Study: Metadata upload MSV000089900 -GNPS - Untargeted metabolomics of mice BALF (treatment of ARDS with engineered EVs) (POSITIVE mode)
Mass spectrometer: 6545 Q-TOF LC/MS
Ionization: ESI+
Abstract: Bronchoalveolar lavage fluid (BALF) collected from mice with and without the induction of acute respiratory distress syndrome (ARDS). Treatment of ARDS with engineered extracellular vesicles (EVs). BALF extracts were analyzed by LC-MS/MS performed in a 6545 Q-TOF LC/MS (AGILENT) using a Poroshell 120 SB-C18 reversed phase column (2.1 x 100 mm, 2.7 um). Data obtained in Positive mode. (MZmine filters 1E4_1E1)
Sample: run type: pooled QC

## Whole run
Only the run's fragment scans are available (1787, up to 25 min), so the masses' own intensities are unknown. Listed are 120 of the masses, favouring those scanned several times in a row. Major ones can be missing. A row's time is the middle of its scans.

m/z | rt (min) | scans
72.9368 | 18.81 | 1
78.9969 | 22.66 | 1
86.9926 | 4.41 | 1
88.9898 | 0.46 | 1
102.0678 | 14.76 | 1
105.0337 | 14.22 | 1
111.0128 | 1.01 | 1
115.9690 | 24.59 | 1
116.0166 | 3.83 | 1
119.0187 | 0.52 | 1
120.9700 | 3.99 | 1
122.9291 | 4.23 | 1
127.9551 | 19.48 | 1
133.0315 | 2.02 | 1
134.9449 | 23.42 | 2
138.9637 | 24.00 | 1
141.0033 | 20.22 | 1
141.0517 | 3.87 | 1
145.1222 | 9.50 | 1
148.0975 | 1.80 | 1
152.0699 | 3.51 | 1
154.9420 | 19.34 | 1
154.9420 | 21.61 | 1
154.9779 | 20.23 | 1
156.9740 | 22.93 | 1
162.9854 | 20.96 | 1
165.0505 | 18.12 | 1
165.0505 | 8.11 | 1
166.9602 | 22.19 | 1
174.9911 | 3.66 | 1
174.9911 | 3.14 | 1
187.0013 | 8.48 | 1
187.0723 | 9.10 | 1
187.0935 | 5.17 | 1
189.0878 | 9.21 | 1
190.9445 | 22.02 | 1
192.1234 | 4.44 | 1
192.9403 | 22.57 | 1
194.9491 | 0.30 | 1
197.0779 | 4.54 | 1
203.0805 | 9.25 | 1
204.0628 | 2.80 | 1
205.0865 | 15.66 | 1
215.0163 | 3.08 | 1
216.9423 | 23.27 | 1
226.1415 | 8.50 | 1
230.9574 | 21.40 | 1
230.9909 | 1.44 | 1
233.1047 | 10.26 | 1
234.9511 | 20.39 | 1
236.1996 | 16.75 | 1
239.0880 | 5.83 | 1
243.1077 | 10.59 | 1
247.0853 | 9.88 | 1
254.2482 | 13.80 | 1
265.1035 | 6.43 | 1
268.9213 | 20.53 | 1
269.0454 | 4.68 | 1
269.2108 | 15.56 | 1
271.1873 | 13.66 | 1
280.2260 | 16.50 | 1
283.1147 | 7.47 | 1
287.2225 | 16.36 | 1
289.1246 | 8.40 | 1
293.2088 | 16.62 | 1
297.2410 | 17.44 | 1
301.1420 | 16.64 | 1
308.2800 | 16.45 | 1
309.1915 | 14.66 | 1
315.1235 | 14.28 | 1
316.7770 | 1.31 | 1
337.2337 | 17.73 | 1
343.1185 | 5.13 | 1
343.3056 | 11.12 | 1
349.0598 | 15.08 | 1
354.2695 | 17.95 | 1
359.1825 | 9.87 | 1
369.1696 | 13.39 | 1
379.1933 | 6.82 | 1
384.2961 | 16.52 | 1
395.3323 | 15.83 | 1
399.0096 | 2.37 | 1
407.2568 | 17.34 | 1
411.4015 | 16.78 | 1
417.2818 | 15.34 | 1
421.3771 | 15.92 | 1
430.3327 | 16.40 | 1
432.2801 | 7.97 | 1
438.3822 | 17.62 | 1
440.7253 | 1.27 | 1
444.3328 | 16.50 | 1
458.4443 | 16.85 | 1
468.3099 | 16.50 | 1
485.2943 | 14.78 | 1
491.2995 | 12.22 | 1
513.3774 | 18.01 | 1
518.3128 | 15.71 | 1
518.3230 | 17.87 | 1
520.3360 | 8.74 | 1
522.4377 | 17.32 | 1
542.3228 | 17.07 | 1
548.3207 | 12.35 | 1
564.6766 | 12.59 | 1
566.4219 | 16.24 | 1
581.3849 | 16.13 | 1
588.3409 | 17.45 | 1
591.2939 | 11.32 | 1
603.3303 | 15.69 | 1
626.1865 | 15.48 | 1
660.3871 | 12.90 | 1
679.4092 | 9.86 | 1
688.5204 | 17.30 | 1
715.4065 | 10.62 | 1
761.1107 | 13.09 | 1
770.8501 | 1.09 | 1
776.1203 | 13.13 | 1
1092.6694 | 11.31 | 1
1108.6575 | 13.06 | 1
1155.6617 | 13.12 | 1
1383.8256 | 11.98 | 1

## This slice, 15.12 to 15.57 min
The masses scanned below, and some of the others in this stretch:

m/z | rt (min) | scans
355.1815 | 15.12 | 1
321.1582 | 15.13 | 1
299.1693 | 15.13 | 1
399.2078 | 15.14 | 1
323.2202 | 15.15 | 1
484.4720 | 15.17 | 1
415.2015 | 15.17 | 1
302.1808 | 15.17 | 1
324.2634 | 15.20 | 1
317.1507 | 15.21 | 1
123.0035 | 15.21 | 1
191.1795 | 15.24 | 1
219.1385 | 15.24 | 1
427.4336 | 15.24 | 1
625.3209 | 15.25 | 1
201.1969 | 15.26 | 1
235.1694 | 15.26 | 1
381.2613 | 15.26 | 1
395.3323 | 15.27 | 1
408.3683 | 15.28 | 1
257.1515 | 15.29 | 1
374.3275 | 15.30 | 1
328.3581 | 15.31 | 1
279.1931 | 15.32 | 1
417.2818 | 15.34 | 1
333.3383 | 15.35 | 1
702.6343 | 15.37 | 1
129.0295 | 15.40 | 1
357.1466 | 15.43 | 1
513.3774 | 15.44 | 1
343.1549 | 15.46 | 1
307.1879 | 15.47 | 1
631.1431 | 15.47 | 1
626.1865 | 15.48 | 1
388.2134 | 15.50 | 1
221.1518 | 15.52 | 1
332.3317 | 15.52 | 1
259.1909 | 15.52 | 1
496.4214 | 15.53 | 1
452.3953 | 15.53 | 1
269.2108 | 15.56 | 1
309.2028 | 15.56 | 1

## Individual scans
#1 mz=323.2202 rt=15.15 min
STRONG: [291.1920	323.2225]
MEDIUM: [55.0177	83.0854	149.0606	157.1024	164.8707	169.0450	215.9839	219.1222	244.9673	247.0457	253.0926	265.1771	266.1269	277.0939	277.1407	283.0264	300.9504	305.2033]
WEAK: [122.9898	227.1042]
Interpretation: Mass differences fit CH4O to 291.1920.

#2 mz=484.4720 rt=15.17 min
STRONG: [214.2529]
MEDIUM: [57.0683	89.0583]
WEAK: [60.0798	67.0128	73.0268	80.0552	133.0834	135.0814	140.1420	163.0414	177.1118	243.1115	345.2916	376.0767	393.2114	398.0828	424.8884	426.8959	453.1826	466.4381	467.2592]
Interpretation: Ion formula probably C30H62NO3+. Estimated probability 0.55.
Fragment ions: m/z 214.2529 C14H32N+ | m/z 73.0268 C3H5O2+ | m/z 60.0798 C3H10N+

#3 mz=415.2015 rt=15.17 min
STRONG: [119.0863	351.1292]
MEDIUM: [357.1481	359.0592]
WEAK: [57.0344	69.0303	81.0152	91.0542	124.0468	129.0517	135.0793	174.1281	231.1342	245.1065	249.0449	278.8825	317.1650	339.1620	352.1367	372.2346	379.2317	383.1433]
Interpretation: Not annotated.

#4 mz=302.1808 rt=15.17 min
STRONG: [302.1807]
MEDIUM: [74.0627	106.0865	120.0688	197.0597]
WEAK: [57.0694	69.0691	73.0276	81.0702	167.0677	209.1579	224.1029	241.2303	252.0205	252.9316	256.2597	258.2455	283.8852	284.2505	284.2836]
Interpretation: Unassigned.

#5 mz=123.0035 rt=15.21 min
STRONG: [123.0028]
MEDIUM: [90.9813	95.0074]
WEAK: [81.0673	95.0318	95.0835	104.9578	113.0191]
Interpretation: Reads as inorganic or metal-containing ion. Estimated probability 0.80.

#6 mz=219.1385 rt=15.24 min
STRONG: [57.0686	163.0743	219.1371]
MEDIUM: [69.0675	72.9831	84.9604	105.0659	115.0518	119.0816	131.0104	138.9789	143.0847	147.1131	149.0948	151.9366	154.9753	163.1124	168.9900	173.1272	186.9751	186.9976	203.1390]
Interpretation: Ion formula probably C14H19O2+.

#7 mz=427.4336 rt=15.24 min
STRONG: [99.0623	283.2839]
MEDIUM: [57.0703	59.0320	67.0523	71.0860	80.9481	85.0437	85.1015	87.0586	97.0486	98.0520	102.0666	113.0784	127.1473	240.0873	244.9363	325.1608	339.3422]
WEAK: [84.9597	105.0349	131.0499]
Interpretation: Not annotated.

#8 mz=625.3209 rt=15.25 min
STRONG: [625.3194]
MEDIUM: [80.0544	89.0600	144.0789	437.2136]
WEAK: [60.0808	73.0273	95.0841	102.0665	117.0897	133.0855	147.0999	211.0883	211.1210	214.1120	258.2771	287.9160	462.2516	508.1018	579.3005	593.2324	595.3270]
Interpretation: Unassigned.

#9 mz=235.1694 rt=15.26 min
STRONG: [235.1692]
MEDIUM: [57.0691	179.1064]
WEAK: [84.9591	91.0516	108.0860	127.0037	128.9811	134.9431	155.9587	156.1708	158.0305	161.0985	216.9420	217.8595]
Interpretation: C15H23O2+; most likely C15H22O2 as [M+H]+. No structure assigned. Estimated probability 0.90.
Fragment ions: m/z 235.1692 C15H23O2+ (precursor) | m/z 179.1064 C11H15O2+ (loss of C4H8) | m/z 57.0691 C4H9+ (loss of C11H14O2)

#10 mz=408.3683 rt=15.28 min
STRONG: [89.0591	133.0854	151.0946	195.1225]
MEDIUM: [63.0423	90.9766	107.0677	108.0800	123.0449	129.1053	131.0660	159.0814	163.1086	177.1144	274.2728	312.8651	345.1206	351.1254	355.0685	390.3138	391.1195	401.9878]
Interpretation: Ion formula probably C22H50NO5+.

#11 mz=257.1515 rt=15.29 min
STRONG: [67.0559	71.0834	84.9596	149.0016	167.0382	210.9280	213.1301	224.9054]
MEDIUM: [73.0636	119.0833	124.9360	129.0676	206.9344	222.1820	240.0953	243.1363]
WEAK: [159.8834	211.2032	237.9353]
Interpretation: Elutes with scan 9, and the two masses fit one molecule, C15H22O2, as [M+H]+ there and [M+Na]+ here. That would make the ion C15H22NaO2+.

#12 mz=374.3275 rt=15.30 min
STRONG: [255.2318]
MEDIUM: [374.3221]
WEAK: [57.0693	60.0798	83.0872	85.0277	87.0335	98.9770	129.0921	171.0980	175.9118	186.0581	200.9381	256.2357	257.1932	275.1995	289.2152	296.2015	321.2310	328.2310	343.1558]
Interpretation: Ion formula probably C21H44NO4+. Estimated probability 0.64.
Fragment ions: m/z 374.3221 C21H44NO4+ (precursor) | m/z 255.2318 C16H31O2+ (loss of C5H13NO2) | m/z 85.0277 C4H5O2+ | m/z 60.0798 C3H10N+

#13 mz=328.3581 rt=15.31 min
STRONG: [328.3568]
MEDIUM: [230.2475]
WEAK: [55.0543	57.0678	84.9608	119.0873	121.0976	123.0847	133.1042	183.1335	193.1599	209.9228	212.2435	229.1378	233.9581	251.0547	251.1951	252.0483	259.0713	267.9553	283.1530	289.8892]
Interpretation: Ion formula probably C21H46NO+.

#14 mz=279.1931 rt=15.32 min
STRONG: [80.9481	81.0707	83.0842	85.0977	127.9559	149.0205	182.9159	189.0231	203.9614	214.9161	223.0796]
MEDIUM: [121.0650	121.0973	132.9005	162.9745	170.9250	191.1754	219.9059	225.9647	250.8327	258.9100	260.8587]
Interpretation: No confident match or formula.

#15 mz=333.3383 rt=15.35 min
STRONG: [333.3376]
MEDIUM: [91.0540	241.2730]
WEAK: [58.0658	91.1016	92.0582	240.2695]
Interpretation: No annotation.

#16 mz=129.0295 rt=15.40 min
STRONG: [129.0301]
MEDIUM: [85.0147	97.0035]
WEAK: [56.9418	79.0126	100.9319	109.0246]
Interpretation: Ion formula probably C4H5N2O3+. A better scan would help confirm this. Estimated probability 0.71.
Fragment ions: m/z 129.0301 C4H5N2O3+ (precursor) | m/z 97.0035 C3HN2O2+ (loss of CH4O)

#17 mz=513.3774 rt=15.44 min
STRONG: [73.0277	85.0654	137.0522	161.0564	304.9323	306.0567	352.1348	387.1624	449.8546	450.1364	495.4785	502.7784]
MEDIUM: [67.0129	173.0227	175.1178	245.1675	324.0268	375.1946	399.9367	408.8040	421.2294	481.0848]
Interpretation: Not annotated.

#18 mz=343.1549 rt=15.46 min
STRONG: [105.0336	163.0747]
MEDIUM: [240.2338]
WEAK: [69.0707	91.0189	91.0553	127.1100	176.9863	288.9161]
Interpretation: [M+H]+ of C20H22O5; best candidate, uncertain: Di(propylene glycol) dibenzoate, CC(COCC(C)OC(=O)c1ccccc1)OC(=O)c1ccccc1. Estimated probability 0.58. Class: Benzene and substituted derivatives.
Ranked candidates for C20H22O5 [M+H]+: Di(propylene glycol) dibenzoate, CC(COCC(C)OC(=O)c1ccccc1)OC(=O)c1ccccc1 (0.58) | 2-(2-benzoyloxypropoxy)propyl benzoate, CC(COC(=O)c1ccccc1)OCC(C)OC(=O)c1ccccc1 (0.11) | 3-(3-benzoyloxypropoxy)propyl benzoate, O=C(OCCCOCCCOC(=O)c1ccccc1)c1ccccc1 (0.10) | 2-(1-benzoyloxypropan-2-yloxy)propyl benzoate, CC(COC(=O)c1ccccc1)OC(C)COC(=O)c1ccccc1 (0.09) | not listed (0.12)
Fragment ions: m/z 163.0747 C10H11O2+ (loss of C10H12O3) | m/z 105.0336 C7H5O+ | m/z 91.0553 C7H7+

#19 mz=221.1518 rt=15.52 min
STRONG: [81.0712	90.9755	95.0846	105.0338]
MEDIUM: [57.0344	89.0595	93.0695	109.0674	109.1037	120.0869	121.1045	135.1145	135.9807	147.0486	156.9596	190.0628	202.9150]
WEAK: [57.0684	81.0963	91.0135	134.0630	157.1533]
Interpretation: Composition C12H22NaO2+; not identified further. Another ion of the same compound would help confirm this.

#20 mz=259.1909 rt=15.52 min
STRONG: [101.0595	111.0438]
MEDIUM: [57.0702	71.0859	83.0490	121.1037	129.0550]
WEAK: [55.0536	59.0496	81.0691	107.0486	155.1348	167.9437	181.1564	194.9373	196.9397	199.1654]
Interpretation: Likely Mono(2-ethylhexyl) adipate, CCCCC(CC)COC(=O)CCCCC(=O)O or a close isomer (C14H26O4, [M+H]+). Estimated probability 0.79. Class: Fatty Acyls.
Ranked candidates for C14H26O4 [M+H]+: Mono(2-ethylhexyl) adipate, CCCCC(CC)COC(=O)CCCCC(=O)O (0.39) | Diisobutyl adipate, CC(C)COC(=O)CCCCC(=O)OCC(C)C (0.04) | not listed (0.57)
Fragment ions: m/z 129.0550 C6H9O3+ (loss of C8H18O) | m/z 111.0438 C6H7O2+ | m/z 101.0595 C5H9O2+ (loss of C9H18O2) | m/z 83.0490 C5H7O+ (loss of C9H20O3) | m/z 81.0691 C6H9+ (loss of C8H18O4) | m/z 71.0859 C5H11+ (loss of C9H16O4) | m/z 59.0496 C3H7O+ | m/z 57.0702 C4H9+ | m/z 55.0536 C4H7+

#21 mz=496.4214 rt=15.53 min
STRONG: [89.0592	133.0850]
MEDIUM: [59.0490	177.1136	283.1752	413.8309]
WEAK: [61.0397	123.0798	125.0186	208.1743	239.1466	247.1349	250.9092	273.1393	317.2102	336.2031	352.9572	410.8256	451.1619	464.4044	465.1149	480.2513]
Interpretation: Ion formula probably C26H58NO7+. Estimated probability 0.68.
Fragment ions: m/z 283.1752 C12H27O7+ | m/z 239.1466 C10H23O6+ | m/z 123.0798 C8H11O+ | m/z 59.0490 C3H7O+

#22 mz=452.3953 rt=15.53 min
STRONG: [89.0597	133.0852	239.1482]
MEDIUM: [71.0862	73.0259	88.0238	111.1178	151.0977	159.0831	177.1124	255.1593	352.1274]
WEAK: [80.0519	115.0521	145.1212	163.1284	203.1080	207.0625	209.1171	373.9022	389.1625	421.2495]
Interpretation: Ion formula probably C24H54NO6+. Estimated probability 0.58.
Ranked candidates for C24H50O6 [M+NH4]+: CCCCCCCCCCCCCCOCCOCCOCCOCCOCCO (0.32) | not listed (0.68)
Fragment ions: m/z 239.1482 C10H23O6+ | m/z 145.1212 C8H17O2+ | m/z 111.1178 C8H15+ | m/z 71.0862 C5H11+

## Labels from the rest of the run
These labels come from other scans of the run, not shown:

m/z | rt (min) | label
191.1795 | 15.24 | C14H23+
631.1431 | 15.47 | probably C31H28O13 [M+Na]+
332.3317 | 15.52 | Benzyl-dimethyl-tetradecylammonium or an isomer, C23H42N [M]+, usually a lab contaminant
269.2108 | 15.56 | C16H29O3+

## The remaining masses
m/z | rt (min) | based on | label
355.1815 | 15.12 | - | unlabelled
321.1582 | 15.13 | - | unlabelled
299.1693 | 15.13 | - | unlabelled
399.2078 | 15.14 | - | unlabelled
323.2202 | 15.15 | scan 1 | unlabelled
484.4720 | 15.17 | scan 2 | tentatively C30H62NO3+
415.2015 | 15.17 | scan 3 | unlabelled
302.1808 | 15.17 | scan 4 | unlabelled
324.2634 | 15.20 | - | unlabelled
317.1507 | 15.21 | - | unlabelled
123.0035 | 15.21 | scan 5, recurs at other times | probably an inorganic or metal-containing ion (perhaps background, or a peak's tail)
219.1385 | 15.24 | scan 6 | tentatively C14H19O2+
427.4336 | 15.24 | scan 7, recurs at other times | unlabelled (perhaps background, or a peak's tail)
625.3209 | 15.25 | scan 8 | unlabelled
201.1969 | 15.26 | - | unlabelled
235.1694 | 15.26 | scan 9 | probably C15H22O2 [M+H]+
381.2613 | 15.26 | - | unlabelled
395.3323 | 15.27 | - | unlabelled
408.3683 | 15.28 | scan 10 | tentatively C22H50NO5+
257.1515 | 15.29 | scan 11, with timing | probably [M+Na]+ of the molecule that gives 235.1694 (C15H22O2)
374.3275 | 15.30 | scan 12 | tentatively C21H44NO4+
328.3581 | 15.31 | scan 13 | tentatively C21H46NO+
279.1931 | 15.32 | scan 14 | unlabelled
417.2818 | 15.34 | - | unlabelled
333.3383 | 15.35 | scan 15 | unlabelled
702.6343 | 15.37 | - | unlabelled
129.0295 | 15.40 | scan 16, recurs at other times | tentatively C4H5N2O3+ (perhaps background, or a peak's tail)
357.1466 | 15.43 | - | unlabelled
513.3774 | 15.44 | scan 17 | unlabelled
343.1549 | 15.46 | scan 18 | tentatively Di(propylene glycol) dibenzoate, C20H22O5 [M+H]+, usually a lab contaminant
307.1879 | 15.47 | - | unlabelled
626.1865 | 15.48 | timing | probably [M+NH4]+ of the molecule that gives 631.1431 (C31H28O13)
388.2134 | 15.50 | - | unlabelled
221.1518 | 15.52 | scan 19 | probably C12H22NaO2+
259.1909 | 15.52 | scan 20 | likely Mono(2-ethylhexyl) adipate or an isomer, C14H26O4 [M+H]+, usually a lab contaminant
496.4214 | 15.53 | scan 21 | tentatively C26H58NO7+
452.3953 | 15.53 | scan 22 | tentatively C24H54NO6+
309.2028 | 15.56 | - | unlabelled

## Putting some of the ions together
- At 15.26 min, 2 masses probably come from one molecule, C15H22O2: 235.1694 [M+H]+ and 257.1515 [M+Na]+.
- At 15.47 min, 2 masses probably come from one molecule, C31H28O13: 631.1431 [M+Na]+ and 626.1865 [M+NH4]+.